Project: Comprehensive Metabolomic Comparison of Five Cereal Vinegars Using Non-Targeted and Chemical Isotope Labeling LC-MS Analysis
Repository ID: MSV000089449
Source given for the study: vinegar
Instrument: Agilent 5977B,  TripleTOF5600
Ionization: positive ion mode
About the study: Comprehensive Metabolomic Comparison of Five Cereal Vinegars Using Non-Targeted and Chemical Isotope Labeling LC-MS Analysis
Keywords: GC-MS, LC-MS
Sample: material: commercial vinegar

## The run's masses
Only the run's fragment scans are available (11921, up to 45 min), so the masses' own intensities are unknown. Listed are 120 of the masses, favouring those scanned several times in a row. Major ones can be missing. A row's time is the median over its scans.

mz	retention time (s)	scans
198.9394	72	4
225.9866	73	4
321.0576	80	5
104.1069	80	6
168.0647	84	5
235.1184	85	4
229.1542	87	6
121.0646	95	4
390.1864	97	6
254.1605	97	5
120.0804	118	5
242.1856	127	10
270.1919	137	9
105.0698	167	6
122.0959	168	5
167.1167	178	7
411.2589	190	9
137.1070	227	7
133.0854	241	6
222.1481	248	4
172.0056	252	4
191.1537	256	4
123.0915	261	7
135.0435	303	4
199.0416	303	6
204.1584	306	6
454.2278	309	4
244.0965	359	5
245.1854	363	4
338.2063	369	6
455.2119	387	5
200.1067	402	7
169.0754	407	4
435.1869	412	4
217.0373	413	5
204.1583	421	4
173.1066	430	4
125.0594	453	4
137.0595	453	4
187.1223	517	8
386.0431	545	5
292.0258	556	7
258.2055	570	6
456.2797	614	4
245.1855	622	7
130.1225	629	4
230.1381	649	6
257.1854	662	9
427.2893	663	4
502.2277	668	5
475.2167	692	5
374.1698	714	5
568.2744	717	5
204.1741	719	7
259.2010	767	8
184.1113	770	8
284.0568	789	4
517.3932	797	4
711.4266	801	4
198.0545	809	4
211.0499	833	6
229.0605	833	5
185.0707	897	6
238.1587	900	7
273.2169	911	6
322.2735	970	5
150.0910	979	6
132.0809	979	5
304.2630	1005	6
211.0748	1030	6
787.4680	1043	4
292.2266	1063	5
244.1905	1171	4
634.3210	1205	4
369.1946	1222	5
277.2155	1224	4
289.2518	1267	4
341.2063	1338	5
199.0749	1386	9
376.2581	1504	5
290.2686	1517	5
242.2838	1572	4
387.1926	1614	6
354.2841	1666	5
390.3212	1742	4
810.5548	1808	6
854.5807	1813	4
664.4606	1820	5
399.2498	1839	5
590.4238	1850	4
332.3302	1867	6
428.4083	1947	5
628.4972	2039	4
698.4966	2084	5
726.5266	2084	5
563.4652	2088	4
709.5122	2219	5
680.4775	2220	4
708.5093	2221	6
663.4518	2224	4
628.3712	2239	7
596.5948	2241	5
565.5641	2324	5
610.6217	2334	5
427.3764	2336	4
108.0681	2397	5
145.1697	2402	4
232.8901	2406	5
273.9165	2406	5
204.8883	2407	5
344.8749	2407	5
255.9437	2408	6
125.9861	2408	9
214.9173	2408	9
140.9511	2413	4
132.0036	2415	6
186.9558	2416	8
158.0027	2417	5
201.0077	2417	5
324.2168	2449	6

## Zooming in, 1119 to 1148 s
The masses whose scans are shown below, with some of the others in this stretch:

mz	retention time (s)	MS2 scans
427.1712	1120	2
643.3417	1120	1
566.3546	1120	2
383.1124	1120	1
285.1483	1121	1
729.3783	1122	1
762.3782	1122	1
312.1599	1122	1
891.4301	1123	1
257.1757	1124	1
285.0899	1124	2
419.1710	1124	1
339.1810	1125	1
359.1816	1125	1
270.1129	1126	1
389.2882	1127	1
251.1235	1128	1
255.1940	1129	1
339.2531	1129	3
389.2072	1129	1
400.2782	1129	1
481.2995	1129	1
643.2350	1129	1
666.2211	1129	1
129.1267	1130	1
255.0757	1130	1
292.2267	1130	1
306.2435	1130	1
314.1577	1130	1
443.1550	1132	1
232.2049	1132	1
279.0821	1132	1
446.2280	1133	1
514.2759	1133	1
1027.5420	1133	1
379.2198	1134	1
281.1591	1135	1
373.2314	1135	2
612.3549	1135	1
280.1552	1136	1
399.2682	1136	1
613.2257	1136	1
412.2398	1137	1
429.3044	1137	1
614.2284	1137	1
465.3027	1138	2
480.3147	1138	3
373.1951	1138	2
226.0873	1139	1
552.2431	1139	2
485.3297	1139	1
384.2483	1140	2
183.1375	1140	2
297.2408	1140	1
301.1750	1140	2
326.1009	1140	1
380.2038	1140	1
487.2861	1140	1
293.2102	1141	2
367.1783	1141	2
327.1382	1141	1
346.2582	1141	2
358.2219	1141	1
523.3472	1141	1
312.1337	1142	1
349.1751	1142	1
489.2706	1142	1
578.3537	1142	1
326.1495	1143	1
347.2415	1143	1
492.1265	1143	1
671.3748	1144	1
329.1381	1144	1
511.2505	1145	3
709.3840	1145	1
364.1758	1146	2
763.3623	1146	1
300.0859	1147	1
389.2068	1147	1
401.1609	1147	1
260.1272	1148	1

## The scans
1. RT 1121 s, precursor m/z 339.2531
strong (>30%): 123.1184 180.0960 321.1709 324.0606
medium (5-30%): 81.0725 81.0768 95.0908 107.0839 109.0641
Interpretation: Best ion formula, uncertain: C20H35O4+. Another ion of the same compound would help confirm this. Much of the strong signal is not assigned to this ion.

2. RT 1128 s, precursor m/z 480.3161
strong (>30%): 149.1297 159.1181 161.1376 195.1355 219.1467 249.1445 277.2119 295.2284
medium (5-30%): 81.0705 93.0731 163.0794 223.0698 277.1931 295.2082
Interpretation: Best ion formula, uncertain: C23H46NO9+. A better scan would help confirm this.

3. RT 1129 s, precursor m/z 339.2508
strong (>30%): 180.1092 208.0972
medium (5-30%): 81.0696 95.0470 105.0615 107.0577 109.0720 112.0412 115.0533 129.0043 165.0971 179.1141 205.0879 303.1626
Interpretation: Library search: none. No formula scored well. By mass alone: 81.0696 C6H9+.

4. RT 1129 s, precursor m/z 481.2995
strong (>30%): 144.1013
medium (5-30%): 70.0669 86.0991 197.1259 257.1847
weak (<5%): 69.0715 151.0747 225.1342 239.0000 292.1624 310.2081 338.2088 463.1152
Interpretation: Best ion formula, uncertain: C24H41N4O6+.
Peak formulas, by exact mass: m/z 144.1013 C7H14NO2+; m/z 197.1259 C5H17N4O4+; m/z 257.1847 C13H25N2O3+

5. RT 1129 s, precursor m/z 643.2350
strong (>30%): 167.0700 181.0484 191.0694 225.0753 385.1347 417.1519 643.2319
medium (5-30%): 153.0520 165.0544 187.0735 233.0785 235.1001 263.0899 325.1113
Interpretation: [M+H]+ of C33H38O13. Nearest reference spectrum HDPP-syringaresinol, COc1cc(C(=O)C(CO)Oc2c(OC)cc(C3OCC4C(c5cc(OC)c(O)c(OC)c5)OCC34)cc2OC)cc(OC)c1O; the fit is partial, so an isomer is as likely.
Peak formulas, by exact mass: m/z 165.0544 C9H9O3+; m/z 167.0700 C9H11O3+; m/z 181.0484 C9H9O4+; m/z 191.0694 C11H11O3+; m/z 225.0753 C11H13O5+; m/z 263.0899 C14H15O5+; m/z 325.1113 C12H21O10+; m/z 417.1519 C22H25O8+; m/z 643.2319 precursor

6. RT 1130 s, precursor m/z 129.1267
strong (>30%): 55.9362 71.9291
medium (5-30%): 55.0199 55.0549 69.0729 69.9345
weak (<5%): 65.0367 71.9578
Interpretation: C8H17O+; most likely C8H16O as [M+H]+. No structure assigned. Much of the strong signal is not assigned to this ion.

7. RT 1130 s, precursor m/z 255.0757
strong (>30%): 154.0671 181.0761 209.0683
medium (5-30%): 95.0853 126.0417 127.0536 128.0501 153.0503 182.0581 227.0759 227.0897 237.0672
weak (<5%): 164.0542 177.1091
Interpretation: Best ion formula, uncertain: C14H11N2O3+. The call may need more than this one scan.
Peak formulas, by exact mass: m/z 127.0536 C10H7+ loss of C4H4N2O3; m/z 128.0501 C9H6N+ loss of C5H5NO3; m/z 181.0761 C12H9N2+ loss of C2H2O3; m/z 237.0672 C14H9N2O2+ loss of H2O
Structure candidates for C14H10N2O3 [M+H]+, most likely first: 9H-Pyrido(3,4-b)indole-3-carboxylic acid, 1-acetyl-, CC(=O)c1nc(C(=O)O)cc2c1[nH]c1ccccc12, p=0.09; O=C(O)c1cc2c([nH]c3ccccc32)c(C=CO)n1 (in silico), p=0.03; not listed, p=0.88

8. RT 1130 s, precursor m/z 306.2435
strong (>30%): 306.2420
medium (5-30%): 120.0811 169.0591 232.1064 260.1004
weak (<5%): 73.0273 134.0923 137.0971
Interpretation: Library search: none. No formula scored well. By mass alone: 137.0971 C9H13O+, 120.0811 C8H10N+. Commonly read as 120.0811 (phenylalanine immonium), though other structures fit.

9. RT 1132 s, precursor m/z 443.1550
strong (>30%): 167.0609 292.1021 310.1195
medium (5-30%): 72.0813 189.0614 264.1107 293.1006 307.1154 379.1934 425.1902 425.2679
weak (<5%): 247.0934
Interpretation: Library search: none. Ranked ion formulas (unconfirmed): C21H23N4O7+, score 0.13. By mass alone: 72.0813 C4H10N+.

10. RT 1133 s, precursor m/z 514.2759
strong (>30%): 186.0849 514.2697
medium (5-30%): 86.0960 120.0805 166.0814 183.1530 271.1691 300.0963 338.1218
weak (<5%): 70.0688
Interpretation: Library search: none. No formula scored well. By mass alone: 120.0805 C8H10N+, 86.0960 C5H12N+. Commonly read as 120.0805 (phenylalanine immonium), 86.0960 (leucine or isoleucine immonium), though other structures fit.

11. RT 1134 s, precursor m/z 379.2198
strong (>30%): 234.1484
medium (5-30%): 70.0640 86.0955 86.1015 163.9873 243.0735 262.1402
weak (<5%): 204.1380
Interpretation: C20H31N2O5+; most likely C20H30N2O5 as [M+H]+. No structure assigned. Likely class: Carboxylic acids and derivatives.
Peak formulas, by exact mass: m/z 70.0640 C4H8N+; m/z 86.0955 C5H12N+; m/z 234.1484 C14H20NO2+ loss of C6H11NO3

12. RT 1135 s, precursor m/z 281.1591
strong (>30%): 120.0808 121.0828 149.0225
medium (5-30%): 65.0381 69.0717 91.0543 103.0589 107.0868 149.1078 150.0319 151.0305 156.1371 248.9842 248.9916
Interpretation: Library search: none. No formula scored well. By mass alone: 120.0808 C8H10N+, 65.0381 C5H5+. Commonly read as 120.0808 (phenylalanine immonium), though other structures fit.

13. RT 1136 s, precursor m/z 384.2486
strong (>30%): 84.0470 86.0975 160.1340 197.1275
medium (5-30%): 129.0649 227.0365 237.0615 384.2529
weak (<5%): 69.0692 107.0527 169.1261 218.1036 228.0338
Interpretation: Best ion formula, uncertain: C19H34N3O5+.
Peak formulas, by exact mass: m/z 69.0692 C5H9+; m/z 86.0975 C5H12N+; m/z 129.0649 C5H9N2O2+; m/z 160.1340 C8H18NO2+; m/z 197.1275 C10H17N2O2+ loss of C9H17NO3; m/z 384.2529 precursor

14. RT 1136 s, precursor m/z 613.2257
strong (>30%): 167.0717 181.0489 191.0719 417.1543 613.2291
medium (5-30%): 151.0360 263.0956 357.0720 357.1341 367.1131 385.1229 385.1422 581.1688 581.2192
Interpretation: Best ion formula, uncertain: C32H37O12+.

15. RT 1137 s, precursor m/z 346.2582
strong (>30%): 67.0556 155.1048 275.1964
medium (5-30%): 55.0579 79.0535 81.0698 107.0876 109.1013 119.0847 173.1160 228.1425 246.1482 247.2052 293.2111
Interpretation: Best ion formula, uncertain: C18H36NO5+. A better scan would help confirm this.

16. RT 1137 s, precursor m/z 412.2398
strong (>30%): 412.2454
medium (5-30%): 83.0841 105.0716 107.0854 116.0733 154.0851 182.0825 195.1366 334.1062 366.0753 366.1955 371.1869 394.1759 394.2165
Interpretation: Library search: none. No formula scored well. By mass alone: 107.0854 C8H11+.

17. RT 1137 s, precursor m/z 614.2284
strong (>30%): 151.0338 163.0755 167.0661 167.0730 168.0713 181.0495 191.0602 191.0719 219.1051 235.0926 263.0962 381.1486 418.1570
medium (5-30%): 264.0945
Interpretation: Best ion formula, uncertain: C32H37O12+. What was isolated is the M+1 isotope of that ion.

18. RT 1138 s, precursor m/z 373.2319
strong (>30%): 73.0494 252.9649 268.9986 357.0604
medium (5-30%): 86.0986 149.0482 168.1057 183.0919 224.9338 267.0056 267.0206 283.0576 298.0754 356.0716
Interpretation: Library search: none. No formula scored well.

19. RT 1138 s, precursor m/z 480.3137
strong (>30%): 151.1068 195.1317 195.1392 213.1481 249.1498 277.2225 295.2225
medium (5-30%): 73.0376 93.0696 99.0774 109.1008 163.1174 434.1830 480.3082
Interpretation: Best ion formula, uncertain: C23H46NO9+. A better scan would help confirm this.

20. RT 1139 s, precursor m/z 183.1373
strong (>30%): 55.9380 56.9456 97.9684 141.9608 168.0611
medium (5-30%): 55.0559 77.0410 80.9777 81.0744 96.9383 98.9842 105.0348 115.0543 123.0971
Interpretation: Best ion formula, uncertain: C11H19O2+. The call may need more than this one scan. Much of the strong signal is not assigned to this ion.

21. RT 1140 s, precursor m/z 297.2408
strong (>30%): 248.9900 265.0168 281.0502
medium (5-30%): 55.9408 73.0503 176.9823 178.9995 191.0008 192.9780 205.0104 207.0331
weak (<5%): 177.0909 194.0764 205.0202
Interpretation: Likely siloxane background ion.

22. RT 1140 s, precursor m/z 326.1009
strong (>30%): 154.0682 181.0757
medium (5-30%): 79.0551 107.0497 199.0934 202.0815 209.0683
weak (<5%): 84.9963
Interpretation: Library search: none. Ranked ion formulas (unconfirmed): C10H20N3O7S+, score 0.14. By mass alone: 107.0497 C7H7O+, 79.0551 C6H7+.

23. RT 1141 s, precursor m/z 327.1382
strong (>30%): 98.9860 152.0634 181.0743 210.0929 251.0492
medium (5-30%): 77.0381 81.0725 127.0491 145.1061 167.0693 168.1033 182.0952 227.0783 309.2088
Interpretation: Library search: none. No formula scored well. By mass alone: 77.0381 C6H5+.

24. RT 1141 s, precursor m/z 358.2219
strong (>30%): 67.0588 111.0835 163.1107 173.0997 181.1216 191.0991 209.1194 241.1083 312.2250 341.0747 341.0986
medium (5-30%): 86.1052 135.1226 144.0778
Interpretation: Best ion formula, uncertain: C18H32NO6+. Much of the strong signal is not assigned to this ion.

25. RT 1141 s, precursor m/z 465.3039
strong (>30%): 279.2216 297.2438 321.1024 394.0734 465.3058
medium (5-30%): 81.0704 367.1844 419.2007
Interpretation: Best ion formula, uncertain: C23H45O9+. A better scan would help confirm this.

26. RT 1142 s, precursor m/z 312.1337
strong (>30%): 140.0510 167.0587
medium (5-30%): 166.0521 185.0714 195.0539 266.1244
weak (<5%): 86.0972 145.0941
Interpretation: Tentatively CC(C)C(NC(=O)c1cc2c(cn1)[nH]c1ccccc12)C(=O)O or a related isomer (C17H17N3O3, [M+H]+).
Peak formulas, by exact mass: m/z 167.0587 C8H9NO3+•; m/z 185.0714 C11H9N2O+ loss of C6H9NO2
Structure candidates for C17H17N3O3 [M+H]+, most likely first: CC(C)C(NC(=O)c1cc2c(cn1)[nH]c1ccccc12)C(=O)O, p=0.45; not listed, p=0.55

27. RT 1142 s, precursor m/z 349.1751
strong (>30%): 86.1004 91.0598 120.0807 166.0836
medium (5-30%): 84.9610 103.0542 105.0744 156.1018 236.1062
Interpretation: Best ion formula, uncertain: C18H25N2O5+. Likely class: Carboxylic acids and derivatives.
Peak formulas, by exact mass: m/z 103.0542 C8H7+; m/z 120.0807 C8H10N+; m/z 156.1018 C8H14NO2+ loss of C10H11NO3; m/z 236.1062 C16H14NO+

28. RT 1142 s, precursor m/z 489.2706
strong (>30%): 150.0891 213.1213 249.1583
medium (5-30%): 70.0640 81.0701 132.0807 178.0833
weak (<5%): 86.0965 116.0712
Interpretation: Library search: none. No formula scored well. By mass alone: 132.0807 C9H10N+, 81.0701 C6H9+, 70.0640 C4H8N+. Commonly read as 70.0640 (proline immonium), though other structures fit.

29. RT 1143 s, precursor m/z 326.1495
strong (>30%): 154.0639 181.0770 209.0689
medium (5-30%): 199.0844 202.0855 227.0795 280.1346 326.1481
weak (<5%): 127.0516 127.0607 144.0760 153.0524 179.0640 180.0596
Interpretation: Best ion formula, uncertain: C18H20N3O3+. The call may need more than this one scan.
Peak formulas, by exact mass: m/z 181.0770 C12H9N2+ loss of C6H11NO3; m/z 202.0855 C12H12NO2+ loss of C6H8N2O; m/z 326.1481 precursor
Structure candidates for C18H19N3O3 [M+H]+, most likely first: CC(C)CC(NC(=O)c1cc2c(cn1)[nH]c1ccccc12)C(=O)O, p=0.32; CCC(C)C(NC(=O)c1cc2c(cn1)[nH]c1ccccc12)C(=O)O, p=0.04; not listed, p=0.64

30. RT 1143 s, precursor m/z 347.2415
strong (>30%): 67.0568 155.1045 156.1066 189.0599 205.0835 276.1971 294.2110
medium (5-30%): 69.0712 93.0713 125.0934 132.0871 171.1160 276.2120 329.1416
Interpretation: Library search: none. No formula scored well.

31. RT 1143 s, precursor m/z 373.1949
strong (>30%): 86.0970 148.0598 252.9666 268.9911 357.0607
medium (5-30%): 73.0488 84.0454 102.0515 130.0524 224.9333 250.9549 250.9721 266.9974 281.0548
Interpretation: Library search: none. No formula scored well. By mass alone: 86.0970 C5H12N+, 84.0454 C4H6NO+. Commonly read as 86.0970 (leucine or isoleucine immonium), 84.0454 (glutamate or glutamine fragment), though other structures fit.

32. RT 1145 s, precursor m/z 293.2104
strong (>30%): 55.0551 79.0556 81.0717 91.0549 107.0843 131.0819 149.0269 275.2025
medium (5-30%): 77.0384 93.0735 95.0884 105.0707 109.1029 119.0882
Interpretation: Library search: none. No formula scored well. By mass alone: 105.0707 C8H9+, 91.0549 C7H7+, 77.0384 C6H5+, 55.0551 C4H7+. Commonly read as 91.0549 (benzyl or tropylium), though other structures fit.

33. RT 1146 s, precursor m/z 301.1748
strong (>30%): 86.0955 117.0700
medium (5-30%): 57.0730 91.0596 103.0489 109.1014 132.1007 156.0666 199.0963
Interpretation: Best ion formula, uncertain: C14H25N2O5+.
Peak formulas, by exact mass: m/z 86.0955 C5H12N+; m/z 109.1014 C8H13+ loss of C6H12N2O5; m/z 117.0700 C9H9+; m/z 156.0666 C7H10NO3+ loss of C7H15NO2; m/z 199.0963 C10H15O4+ loss of C4H10N2O

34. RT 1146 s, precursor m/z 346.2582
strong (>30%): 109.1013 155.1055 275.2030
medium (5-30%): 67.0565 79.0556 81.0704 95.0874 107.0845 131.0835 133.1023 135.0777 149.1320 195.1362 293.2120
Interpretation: Ion formula C18H36NO5+; adduct and structure open. A better scan would help confirm this.

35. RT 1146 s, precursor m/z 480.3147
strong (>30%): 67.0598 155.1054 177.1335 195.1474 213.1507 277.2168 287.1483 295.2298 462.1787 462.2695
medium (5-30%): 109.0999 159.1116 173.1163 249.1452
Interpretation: Best ion formula, uncertain: C23H46NO9+. A better scan would help confirm this.

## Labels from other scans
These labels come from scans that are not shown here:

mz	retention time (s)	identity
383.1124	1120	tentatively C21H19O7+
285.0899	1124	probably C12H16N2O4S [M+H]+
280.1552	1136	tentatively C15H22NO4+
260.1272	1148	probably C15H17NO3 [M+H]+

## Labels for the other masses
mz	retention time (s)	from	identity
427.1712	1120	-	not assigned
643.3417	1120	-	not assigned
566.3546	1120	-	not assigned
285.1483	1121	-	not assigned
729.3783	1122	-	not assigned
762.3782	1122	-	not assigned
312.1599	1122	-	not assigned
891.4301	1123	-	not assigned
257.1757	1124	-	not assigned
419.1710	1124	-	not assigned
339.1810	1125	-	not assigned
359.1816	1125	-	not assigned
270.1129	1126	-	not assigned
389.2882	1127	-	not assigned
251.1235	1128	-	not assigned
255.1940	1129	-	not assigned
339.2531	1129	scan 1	tentatively C20H35O4+ (the spectrum may be mixed)
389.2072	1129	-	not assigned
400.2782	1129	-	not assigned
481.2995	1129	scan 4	tentatively C24H41N4O6+
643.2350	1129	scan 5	tentatively HDPP-syringaresinol or an isomer, C33H38O13 [M+H]+
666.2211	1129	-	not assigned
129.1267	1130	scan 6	probably C8H16O [M+H]+ (the spectrum may be mixed)
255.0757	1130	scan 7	tentatively C14H11N2O3+
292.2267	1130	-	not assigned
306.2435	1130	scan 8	not assigned
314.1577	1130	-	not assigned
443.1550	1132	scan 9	not assigned
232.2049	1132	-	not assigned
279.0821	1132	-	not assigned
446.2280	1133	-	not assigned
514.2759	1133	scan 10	not assigned
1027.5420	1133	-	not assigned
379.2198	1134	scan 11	probably C20H30N2O5 [M+H]+
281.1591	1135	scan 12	not assigned
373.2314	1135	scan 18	not assigned
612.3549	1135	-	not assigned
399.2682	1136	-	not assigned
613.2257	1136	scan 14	tentatively C32H37O12+
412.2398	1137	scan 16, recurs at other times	not assigned (perhaps background, or a peak's tail)
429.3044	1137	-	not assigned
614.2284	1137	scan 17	perhaps an isotope peak of C32H37O12+
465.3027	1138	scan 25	tentatively C23H45O9+
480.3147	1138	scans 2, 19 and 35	tentatively C23H46NO9+
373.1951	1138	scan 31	not assigned
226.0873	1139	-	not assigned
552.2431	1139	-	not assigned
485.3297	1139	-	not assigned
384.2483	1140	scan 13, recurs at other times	tentatively C19H34N3O5+ (perhaps background, or a peak's tail)
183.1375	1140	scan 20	tentatively C11H19O2+ (the spectrum may be mixed)
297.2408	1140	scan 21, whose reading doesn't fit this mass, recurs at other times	not assigned (perhaps background, or a peak's tail)
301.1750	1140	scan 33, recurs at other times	tentatively C14H25N2O5+ (perhaps background, or a peak's tail)
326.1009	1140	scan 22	not assigned
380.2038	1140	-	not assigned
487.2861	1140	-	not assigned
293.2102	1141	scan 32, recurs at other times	not assigned (perhaps background, or a peak's tail)
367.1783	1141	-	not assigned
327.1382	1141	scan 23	not assigned
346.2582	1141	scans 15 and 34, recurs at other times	tentatively C18H36NO5+ (perhaps background, or a peak's tail)
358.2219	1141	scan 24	tentatively C18H32NO6+ (the spectrum may be mixed)
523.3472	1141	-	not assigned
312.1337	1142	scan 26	tentatively CC(C)C(NC(=O)c1cc2c(cn1)[nH]c1ccccc12)C(=O)O or an isomer, C17H17N3O3 [M+H]+
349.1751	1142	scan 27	tentatively C18H25N2O5+
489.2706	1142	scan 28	not assigned
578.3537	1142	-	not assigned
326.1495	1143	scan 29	tentatively C18H20N3O3+
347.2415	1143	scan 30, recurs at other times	not assigned (perhaps background, or a peak's tail)
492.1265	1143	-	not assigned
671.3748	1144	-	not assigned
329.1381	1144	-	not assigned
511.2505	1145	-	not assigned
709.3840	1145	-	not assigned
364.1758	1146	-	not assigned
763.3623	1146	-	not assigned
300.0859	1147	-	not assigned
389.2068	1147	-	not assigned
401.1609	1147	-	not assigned